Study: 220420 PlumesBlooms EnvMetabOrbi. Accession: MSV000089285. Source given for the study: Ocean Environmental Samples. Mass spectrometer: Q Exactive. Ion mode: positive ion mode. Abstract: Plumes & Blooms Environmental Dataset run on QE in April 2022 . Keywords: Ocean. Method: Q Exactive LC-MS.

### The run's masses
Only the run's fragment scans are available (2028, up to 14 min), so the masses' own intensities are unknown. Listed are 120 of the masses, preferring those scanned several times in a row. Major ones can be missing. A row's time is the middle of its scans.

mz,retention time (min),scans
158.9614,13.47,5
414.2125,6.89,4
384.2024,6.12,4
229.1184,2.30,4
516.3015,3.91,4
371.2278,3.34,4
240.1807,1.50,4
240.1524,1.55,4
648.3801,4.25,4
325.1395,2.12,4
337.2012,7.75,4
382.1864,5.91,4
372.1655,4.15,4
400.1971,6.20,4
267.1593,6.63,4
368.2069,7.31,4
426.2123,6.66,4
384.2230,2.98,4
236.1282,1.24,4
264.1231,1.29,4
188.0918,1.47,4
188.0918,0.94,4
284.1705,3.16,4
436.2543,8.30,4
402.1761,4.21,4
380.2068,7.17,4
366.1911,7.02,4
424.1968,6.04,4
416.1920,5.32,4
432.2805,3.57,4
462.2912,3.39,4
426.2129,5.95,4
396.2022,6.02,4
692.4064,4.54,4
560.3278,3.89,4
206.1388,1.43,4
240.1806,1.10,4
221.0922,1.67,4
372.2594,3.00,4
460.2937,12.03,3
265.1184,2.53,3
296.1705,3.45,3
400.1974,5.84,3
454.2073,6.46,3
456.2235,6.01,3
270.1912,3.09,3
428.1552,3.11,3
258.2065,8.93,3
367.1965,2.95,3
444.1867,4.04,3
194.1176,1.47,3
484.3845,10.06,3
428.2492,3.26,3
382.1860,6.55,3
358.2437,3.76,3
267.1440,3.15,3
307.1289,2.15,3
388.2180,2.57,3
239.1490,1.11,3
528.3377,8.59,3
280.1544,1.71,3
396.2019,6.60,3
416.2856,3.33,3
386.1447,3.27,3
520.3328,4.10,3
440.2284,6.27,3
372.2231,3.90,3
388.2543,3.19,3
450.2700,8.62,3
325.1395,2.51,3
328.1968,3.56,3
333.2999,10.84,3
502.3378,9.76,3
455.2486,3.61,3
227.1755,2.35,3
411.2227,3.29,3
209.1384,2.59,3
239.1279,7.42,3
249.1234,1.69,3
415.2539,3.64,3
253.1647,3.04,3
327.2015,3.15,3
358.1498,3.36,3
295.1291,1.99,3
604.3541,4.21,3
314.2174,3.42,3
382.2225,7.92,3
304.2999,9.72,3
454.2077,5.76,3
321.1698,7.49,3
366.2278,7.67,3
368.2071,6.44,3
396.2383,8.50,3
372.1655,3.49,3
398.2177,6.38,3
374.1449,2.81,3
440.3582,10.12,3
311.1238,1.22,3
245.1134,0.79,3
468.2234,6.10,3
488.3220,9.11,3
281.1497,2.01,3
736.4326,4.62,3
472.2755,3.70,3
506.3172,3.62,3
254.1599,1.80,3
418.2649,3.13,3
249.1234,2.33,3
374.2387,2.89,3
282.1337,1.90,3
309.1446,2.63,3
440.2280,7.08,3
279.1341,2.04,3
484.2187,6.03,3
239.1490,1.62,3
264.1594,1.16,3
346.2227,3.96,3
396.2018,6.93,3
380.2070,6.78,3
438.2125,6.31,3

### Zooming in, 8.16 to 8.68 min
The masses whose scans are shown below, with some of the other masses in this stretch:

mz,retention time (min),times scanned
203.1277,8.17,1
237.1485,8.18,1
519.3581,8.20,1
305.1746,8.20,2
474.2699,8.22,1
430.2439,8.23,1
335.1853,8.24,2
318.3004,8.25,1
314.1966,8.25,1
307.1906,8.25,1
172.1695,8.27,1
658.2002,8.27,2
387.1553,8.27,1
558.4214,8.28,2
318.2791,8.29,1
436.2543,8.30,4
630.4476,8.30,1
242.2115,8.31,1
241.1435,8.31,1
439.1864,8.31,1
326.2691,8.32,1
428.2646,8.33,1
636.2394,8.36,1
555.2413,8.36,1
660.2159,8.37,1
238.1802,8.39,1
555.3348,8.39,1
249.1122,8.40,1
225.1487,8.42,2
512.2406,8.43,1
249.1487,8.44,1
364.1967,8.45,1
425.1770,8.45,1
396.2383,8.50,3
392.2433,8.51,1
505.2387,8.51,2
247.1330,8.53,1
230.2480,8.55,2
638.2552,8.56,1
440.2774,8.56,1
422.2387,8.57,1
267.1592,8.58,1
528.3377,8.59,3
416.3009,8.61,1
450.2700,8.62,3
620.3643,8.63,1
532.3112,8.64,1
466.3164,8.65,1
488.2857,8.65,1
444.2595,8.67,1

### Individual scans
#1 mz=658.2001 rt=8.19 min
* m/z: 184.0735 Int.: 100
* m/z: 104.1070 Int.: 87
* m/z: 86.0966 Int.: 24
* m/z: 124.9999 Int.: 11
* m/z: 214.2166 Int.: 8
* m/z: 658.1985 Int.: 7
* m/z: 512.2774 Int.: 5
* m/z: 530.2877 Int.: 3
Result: By mass alone: 104.1070 C5H14NO+, 86.0966 C5H12N+.

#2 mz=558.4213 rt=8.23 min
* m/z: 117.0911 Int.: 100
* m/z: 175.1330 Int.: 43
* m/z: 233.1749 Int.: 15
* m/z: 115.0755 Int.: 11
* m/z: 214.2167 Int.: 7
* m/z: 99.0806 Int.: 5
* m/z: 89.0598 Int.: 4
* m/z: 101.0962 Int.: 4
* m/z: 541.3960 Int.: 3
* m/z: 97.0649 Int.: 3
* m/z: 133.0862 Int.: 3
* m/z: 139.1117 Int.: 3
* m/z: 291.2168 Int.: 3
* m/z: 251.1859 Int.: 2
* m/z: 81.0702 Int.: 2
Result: Tentatively PPG (9), CC(O)COC(C)COC(C)COC(C)COC(C)COC(C)COC(C)COC(C)COC(C)CO (C27H56O10, [M+NH4]+).
Chance of each structure for C27H56O10 [M+NH4]+:
PPG (9), CC(O)COC(C)COC(C)COC(C)COC(C)COC(C)COC(C)COC(C)COC(C)CO: 0.67
not listed: 0.33
Peaks:
233.1749: C12H25O4+
214.2167: C13H28NO+
175.1330: C9H19O3+
117.0911: C6H13O2+
115.0755: C6H11O2+
99.0806: C6H11O+
89.0598: C4H9O2+

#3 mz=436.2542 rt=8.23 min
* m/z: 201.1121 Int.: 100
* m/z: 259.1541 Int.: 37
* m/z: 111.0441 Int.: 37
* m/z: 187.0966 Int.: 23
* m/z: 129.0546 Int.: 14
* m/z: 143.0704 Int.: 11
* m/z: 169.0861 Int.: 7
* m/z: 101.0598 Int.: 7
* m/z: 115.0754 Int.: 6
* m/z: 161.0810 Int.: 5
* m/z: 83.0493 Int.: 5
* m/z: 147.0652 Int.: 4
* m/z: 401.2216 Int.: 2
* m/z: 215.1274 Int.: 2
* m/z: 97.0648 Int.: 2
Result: Likely (AA-BD)2 linear, O=C(O)CCCCC(=O)OCCCCOC(=O)CCCCC(=O)OCCCCO or a close isomer (C20H34O9, [M+NH4]+).
Peaks:
259.1541: C13H23O5+
201.1121: C10H17O4+
187.0966: C9H15O4+
169.0861: C9H13O3+
161.0810: C7H13O4+
143.0704: C7H11O3+
129.0546: C6H9O3+
115.0754: C6H11O2+
111.0441: C6H7O2+
101.0598: C5H9O2+
83.0493: C5H7O+

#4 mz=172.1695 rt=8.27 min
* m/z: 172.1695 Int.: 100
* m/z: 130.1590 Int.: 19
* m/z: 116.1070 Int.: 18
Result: Likely formula C10H21NO ([M+H]+, ion C10H22NO+).
Chance of each structure for C10H21NO [M+H]+:
N,N-Dibutylacetamide, CCCCN(CCCC)C(C)=O: 0.39
not listed: 0.61
Peaks:
172.1695: C10H22NO+ (precursor)
130.1590: C8H20N+ loss of C2H2O
116.1070: C6H14NO+ loss of C4H8

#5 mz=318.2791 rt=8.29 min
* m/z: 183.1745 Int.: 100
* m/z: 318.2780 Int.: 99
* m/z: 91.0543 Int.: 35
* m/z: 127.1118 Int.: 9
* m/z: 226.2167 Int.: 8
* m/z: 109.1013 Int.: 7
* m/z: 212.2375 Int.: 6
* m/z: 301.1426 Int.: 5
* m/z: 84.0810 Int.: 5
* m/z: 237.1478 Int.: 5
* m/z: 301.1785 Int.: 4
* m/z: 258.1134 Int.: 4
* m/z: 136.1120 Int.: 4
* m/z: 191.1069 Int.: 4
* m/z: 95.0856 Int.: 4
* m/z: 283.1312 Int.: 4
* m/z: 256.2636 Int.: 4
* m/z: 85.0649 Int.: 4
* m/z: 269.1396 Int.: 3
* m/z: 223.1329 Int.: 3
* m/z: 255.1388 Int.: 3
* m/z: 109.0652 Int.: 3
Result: Likely formula C21H36NO ([M]+, ion C21H36NO+).
Chance of each structure for C21H36NO [M]+:
CCCCCCCC(=O)CCCC[N+](C)(C)Cc1ccccc1 (in silico): 0.19
not listed: 0.81
Peaks:
318.2780: C21H36NO+ (precursor)
226.2167: C14H28NO+ loss of C7H8
212.2375: C14H30N+
183.1745: C12H23O+
136.1120: C9H14N+
127.1118: C8H15O+
109.1013: C8H13+
91.0543: C7H7+
84.0810: C5H10N+

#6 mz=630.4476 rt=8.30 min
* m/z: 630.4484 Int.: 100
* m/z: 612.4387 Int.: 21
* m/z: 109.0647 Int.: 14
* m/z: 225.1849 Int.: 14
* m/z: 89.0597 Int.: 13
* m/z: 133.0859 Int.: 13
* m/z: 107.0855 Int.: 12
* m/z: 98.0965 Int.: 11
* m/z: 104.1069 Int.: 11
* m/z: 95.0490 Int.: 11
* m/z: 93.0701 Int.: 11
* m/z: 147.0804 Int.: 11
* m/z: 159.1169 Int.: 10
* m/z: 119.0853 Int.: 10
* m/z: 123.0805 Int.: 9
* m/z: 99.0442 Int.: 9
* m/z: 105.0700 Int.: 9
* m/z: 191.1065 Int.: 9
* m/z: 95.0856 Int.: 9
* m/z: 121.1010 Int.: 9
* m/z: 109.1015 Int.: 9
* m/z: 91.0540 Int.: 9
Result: Ion formula probably C36H60N3O6+.
Peaks:
630.4484: C36H60N3O6+ (precursor)
612.4387: C36H58N3O5+ loss of H2O
225.1849: C14H25O2+
191.1065: C12H15O2+
159.1169: C12H15+
147.0804: C10H11O+
123.0805: C8H11O+
121.1010: C9H13+
119.0853: C9H11+
109.1015: C8H13+
109.0647: C7H9O+
107.0855: C8H11+
105.0700: C8H9+
104.1069: C5H14NO+
99.0442: C5H7O2+
98.0965: C6H12N+
95.0856: C7H11+
95.0490: C6H7O+
93.0701: C7H9+
91.0540: C7H7+

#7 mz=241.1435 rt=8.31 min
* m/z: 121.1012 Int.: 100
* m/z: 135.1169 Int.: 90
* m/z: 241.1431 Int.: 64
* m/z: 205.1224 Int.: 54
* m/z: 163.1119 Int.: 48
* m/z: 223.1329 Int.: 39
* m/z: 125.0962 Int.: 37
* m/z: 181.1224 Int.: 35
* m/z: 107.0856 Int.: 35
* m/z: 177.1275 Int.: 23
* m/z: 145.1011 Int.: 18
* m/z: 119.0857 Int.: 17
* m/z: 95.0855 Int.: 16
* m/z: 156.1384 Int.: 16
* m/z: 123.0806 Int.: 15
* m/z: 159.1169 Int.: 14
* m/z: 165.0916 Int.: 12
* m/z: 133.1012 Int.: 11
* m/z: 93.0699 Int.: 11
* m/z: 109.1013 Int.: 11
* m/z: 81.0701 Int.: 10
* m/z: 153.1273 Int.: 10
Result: Likely formula C13H20O4 ([M+H]+, ion C13H21O4+).
Peaks:
241.1431: C13H21O4+ (precursor)
223.1329: C13H19O3+ loss of H2O
205.1224: C13H17O2+ loss of 2 H2O
181.1224: C11H17O2+ loss of C2H4O2
177.1275: C12H17O+ loss of CH2O2 + H2O
165.0916: C10H13O2+ loss of C3H8O2
163.1119: C11H15O+ loss of C2H6O3
159.1169: C12H15+
153.1273: C10H17O+ loss of C3H4O3
145.1011: C11H13+
135.1169: C10H15+
133.1012: C10H13+
125.0962: C8H13O+
123.0806: C8H11O+
121.1012: C9H13+
119.0857: C9H11+
109.1013: C8H13+
107.0856: C8H11+
95.0855: C7H11+
93.0699: C7H9+
81.0701: C6H9+

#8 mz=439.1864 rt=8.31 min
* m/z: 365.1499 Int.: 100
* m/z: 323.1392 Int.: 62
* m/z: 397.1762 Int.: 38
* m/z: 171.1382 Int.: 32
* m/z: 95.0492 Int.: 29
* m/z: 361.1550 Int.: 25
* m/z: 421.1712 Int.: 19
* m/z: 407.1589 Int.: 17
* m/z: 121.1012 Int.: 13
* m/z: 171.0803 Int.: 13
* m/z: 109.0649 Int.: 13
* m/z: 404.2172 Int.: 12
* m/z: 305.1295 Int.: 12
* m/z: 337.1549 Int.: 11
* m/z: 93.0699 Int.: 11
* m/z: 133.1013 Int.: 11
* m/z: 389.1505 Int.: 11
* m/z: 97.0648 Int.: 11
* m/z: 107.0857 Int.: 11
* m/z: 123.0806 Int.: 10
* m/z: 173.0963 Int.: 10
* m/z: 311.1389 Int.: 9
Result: Likely formula C24H26N2O6 ([M+H]+, ion C24H27N2O6+).
Peaks:
397.1762: C22H25N2O5+ loss of C2H2O
389.1505: C23H21N2O4+
365.1499: C21H21N2O4+ loss of C3H6O2
361.1550: C22H21N2O3+ loss of C2H6O3
337.1549: C20H21N2O3+
323.1392: C19H19N2O3+
311.1389: C18H19N2O3+
305.1295: C19H17N2O2+
173.0963: C12H13O+
171.1382: C10H19O2+
171.0803: C12H11O+
133.1013: C10H13+
123.0806: C8H11O+
121.1012: C9H13+
109.0649: C7H9O+
107.0857: C8H11+
97.0648: C6H9O+
95.0492: C6H7O+
93.0699: C7H9+

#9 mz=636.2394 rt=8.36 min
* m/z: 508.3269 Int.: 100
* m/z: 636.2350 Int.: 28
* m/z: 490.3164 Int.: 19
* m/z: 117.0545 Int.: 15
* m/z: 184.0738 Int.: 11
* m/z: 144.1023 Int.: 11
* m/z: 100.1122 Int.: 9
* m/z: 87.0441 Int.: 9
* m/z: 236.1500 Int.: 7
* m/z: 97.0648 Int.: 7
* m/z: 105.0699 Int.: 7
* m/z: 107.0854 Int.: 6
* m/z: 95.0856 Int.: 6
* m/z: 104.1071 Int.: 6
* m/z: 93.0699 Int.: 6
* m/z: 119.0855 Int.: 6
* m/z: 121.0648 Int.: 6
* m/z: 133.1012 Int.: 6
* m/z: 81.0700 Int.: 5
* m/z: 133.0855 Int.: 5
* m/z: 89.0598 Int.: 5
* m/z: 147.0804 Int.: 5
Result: By mass alone: 144.1023 C7H14NO2+, 133.1012 C10H13+, 121.0648 C8H9O+, 119.0855 C9H11+, 117.0545 C5H9O3+, 107.0854 C8H11+, 105.0699 C8H9+, 104.1071 C5H14NO+, 100.1122 C6H14N+, 97.0648 C6H9O+, 95.0856 C7H11+, 93.0699 C7H9+, 89.0598 C4H9O2+, 87.0441 C4H7O2+, 81.0700 C6H9+.

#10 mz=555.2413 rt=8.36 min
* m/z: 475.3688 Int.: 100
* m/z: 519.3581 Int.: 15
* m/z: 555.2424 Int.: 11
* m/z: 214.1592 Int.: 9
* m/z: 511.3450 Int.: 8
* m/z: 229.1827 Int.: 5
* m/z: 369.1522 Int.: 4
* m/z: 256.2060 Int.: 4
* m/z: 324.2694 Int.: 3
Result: Ion formula C25H40NaO12+; adduct and structure open. Another ion of the same compound would help confirm this. Some main peaks are unassigned, so the spectrum may be mixed.

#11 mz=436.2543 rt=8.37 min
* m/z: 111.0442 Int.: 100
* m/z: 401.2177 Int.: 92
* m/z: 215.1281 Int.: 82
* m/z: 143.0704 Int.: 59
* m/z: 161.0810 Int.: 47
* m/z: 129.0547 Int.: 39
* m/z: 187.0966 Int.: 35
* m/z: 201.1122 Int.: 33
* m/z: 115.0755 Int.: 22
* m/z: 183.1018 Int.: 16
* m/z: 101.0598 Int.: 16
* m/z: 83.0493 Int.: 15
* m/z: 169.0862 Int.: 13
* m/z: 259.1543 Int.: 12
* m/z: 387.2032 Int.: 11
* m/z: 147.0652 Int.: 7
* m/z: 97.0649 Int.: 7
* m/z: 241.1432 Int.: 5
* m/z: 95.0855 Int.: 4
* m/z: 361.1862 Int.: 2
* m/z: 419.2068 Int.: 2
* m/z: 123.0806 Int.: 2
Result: Likely formula C20H34O9 ([M+NH4]+, ion C20H38NO9+).
Peaks:
401.2177: C20H33O8+ loss of H2O + NH3
259.1543: C13H23O5+
241.1432: C13H21O4+
215.1281: C11H19O4+
201.1122: C10H17O4+
187.0966: C9H15O4+
183.1018: C10H15O3+
169.0862: C9H13O3+
161.0810: C7H13O4+
147.0652: C6H11O4+
143.0704: C7H11O3+
129.0547: C6H9O3+
115.0755: C6H11O2+
111.0442: C6H7O2+
101.0598: C5H9O2+
97.0649: C6H9O+
83.0493: C5H7O+

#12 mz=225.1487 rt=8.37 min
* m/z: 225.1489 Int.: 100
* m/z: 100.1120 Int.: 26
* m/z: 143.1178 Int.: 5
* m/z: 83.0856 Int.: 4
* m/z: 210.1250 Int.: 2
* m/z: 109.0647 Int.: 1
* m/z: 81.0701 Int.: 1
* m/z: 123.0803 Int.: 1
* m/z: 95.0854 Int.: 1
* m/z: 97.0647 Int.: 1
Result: Ion formula C13H21O3+; adduct and structure open. A better scan would help confirm this.

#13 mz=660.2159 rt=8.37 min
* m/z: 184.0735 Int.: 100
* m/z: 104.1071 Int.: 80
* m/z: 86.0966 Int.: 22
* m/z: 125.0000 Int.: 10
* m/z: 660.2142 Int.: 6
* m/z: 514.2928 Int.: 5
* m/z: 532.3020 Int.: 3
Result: By mass alone: 104.1071 C5H14NO+, 86.0966 C5H12N+. Ranked ion formulas (unconfirmed): C32H35N3NaO11+, score 0.27.

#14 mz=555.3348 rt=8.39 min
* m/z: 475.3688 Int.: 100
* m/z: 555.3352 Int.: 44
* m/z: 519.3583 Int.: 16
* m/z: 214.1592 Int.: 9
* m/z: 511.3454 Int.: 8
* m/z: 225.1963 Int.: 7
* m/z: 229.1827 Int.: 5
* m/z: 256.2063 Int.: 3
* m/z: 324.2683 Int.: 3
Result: Mass differences fit HCl to 519.3583, HPO3 to 475.3688. Ranked ion formulas (unconfirmed): C33H48ClN2O3+, score 0.11.

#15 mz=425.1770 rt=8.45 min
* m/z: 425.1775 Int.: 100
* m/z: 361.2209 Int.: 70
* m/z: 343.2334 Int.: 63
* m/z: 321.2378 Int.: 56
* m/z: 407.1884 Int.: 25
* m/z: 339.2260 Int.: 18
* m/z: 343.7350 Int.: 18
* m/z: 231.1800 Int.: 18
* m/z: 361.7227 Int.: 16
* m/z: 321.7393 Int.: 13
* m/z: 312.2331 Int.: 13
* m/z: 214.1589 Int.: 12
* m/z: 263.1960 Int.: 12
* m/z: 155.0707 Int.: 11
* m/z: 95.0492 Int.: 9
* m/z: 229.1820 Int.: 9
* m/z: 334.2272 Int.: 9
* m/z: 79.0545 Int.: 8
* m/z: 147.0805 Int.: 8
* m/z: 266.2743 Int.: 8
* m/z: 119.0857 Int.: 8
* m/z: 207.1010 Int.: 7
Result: By mass alone: 155.0707 C8H11O3+, 119.0857 C9H11+, 95.0492 C6H7O+, 79.0545 C6H7+.

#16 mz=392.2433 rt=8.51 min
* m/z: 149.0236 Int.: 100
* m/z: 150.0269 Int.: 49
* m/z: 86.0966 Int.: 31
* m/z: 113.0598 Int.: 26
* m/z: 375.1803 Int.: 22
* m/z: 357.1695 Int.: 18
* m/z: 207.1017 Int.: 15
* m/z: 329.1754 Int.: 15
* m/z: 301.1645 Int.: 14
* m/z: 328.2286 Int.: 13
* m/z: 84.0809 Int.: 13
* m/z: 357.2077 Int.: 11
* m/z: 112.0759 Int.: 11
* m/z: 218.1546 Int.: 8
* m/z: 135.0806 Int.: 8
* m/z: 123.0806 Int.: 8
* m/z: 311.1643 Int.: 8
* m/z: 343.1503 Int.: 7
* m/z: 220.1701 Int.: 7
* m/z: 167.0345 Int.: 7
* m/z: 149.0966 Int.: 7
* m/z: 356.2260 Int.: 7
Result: Ion formula probably C22H34NO5+.
Peaks:
329.1754: C20H25O4+
311.1643: C20H23O3+
220.1701: C14H22NO+
218.1546: C14H20NO+
207.1017: C12H15O3+
167.0345: C8H7O4+
149.0966: C10H13O+
149.0236: C8H5O3+
135.0806: C9H11O+
123.0806: C8H11O+
113.0598: C6H9O2+

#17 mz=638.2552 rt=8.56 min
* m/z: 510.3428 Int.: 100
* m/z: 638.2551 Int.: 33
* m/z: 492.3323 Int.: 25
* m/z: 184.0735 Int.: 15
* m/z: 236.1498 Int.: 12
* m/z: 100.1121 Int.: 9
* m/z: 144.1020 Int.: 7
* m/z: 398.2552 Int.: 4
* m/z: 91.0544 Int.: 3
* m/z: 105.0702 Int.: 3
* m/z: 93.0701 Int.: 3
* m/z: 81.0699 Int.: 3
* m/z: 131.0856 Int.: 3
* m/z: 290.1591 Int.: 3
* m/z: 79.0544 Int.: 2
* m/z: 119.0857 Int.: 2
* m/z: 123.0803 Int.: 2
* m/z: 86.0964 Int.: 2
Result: By mass alone: 144.1020 C7H14NO2+, 100.1121 C6H14N+.

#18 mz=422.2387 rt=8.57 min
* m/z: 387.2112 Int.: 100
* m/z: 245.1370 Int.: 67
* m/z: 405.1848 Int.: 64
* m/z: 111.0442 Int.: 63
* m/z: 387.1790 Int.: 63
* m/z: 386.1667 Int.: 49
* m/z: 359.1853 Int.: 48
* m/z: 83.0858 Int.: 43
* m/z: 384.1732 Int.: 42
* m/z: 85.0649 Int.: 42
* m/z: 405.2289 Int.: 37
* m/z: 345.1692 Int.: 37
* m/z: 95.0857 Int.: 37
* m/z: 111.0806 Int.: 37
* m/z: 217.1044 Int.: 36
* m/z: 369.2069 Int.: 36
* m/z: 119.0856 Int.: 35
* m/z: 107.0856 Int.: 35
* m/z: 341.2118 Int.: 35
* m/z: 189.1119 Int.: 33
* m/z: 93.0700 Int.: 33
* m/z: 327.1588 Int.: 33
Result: Ion formula C19H36NO9+; adduct and structure open. A better scan would help confirm this.

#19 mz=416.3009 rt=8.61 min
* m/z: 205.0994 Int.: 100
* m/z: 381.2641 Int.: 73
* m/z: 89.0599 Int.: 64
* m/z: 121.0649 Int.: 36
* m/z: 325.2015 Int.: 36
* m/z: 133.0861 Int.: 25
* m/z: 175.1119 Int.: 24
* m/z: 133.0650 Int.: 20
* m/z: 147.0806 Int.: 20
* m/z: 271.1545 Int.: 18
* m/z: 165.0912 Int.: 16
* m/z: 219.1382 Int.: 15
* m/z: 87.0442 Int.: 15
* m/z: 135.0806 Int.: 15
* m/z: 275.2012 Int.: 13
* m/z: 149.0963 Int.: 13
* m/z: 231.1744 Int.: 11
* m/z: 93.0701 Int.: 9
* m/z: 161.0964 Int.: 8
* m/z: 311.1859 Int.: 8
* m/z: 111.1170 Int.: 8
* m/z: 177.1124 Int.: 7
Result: Likely formula C22H38O6 ([M+NH4]+, ion C22H42NO6+).
Peaks:
381.2641: C22H37O5+ loss of H2O + NH3
271.1545: C14H23O5+
219.1382: C14H19O2+
175.1119: C12H15O+
165.0912: C10H13O2+
161.0964: C11H13O+
149.0963: C10H13O+
147.0806: C10H11O+
135.0806: C9H11O+
133.0650: C9H9O+
121.0649: C8H9O+
111.1170: C8H15+
93.0701: C7H9+
87.0442: C4H7O2+

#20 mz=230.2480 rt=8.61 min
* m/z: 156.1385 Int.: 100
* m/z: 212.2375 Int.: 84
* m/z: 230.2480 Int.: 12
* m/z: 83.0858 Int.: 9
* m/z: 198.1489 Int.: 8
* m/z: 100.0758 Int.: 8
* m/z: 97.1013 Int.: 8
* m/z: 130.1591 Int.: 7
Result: Likely formula C14H31NO ([M+H]+, ion C14H32NO+).

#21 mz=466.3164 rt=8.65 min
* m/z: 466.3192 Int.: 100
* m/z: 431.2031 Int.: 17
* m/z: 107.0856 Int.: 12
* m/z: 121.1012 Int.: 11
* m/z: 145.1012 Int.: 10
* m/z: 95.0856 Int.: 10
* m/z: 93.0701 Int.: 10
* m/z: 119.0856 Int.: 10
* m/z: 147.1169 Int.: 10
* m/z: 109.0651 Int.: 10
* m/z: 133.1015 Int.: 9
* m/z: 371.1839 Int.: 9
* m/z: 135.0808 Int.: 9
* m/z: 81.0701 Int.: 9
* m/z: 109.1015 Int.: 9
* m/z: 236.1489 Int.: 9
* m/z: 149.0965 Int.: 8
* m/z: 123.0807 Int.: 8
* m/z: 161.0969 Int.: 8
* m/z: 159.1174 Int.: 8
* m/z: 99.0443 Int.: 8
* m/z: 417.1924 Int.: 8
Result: Ion formula probably C26H44NO6+.
Peaks:
466.3192: C26H44NO6+ (precursor)
236.1489: C10H22NO5+
161.0969: C11H13O+
159.1174: C12H15+
149.0965: C10H13O+
147.1169: C11H15+
145.1012: C11H13+
135.0808: C9H11O+
133.1015: C10H13+
123.0807: C8H11O+
121.1012: C9H13+
119.0856: C9H11+
109.1015: C8H13+
109.0651: C7H9O+
107.0856: C8H11+
99.0443: C5H7O2+
95.0856: C7H11+
93.0701: C7H9+
81.0701: C6H9+

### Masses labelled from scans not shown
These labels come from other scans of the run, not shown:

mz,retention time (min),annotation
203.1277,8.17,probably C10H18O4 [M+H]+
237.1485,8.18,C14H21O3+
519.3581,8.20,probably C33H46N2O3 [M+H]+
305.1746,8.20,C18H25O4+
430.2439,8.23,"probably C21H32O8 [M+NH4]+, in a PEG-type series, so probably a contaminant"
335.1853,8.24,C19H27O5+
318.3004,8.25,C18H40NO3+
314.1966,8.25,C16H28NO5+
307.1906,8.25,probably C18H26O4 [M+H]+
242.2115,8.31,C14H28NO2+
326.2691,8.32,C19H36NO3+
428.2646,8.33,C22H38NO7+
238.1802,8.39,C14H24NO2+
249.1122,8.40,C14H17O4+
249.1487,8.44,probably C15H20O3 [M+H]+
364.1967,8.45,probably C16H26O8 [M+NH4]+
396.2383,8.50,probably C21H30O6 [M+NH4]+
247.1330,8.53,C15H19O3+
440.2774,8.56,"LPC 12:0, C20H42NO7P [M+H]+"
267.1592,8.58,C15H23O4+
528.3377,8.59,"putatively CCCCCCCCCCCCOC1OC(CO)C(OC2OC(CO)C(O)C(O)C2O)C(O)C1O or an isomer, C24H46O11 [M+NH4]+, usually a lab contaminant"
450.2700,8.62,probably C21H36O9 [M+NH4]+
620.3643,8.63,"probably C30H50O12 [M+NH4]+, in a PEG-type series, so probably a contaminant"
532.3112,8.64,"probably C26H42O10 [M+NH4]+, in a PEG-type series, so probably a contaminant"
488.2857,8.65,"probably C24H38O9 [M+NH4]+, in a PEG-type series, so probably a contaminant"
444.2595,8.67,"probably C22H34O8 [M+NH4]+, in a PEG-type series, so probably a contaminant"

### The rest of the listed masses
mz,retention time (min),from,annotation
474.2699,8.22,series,"likely a PEG-type polymer or detergent, one of a series with steps of C2H4O"
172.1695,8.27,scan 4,probably C10H21NO [M+H]+
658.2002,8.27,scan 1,unknown
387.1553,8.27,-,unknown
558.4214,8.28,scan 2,"tentatively PPG (9), C27H56O10 [M+NH4]+, usually a lab contaminant"
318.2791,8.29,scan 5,probably C21H36NO [M]+
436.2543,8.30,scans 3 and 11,"likely (AA-BD)2 linear or an isomer, C20H34O9 [M+NH4]+, usually a lab contaminant"
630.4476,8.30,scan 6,tentatively C36H60N3O6+
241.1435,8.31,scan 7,probably C13H20O4 [M+H]+
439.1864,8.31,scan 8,probably C24H26N2O6 [M+H]+
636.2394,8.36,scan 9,unknown
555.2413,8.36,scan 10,probably C25H40NaO12+ (the spectrum may be mixed)
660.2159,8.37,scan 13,unknown
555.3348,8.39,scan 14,unknown
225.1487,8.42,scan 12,probably C13H21O3+
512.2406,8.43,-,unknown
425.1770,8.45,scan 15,unknown
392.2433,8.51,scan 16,tentatively C22H34NO5+
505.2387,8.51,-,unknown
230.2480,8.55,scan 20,probably C14H31NO [M+H]+
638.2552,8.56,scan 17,unknown
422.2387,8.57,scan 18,probably C19H36NO9+
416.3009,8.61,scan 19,probably C22H38O6 [M+NH4]+
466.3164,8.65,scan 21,tentatively C26H44NO6+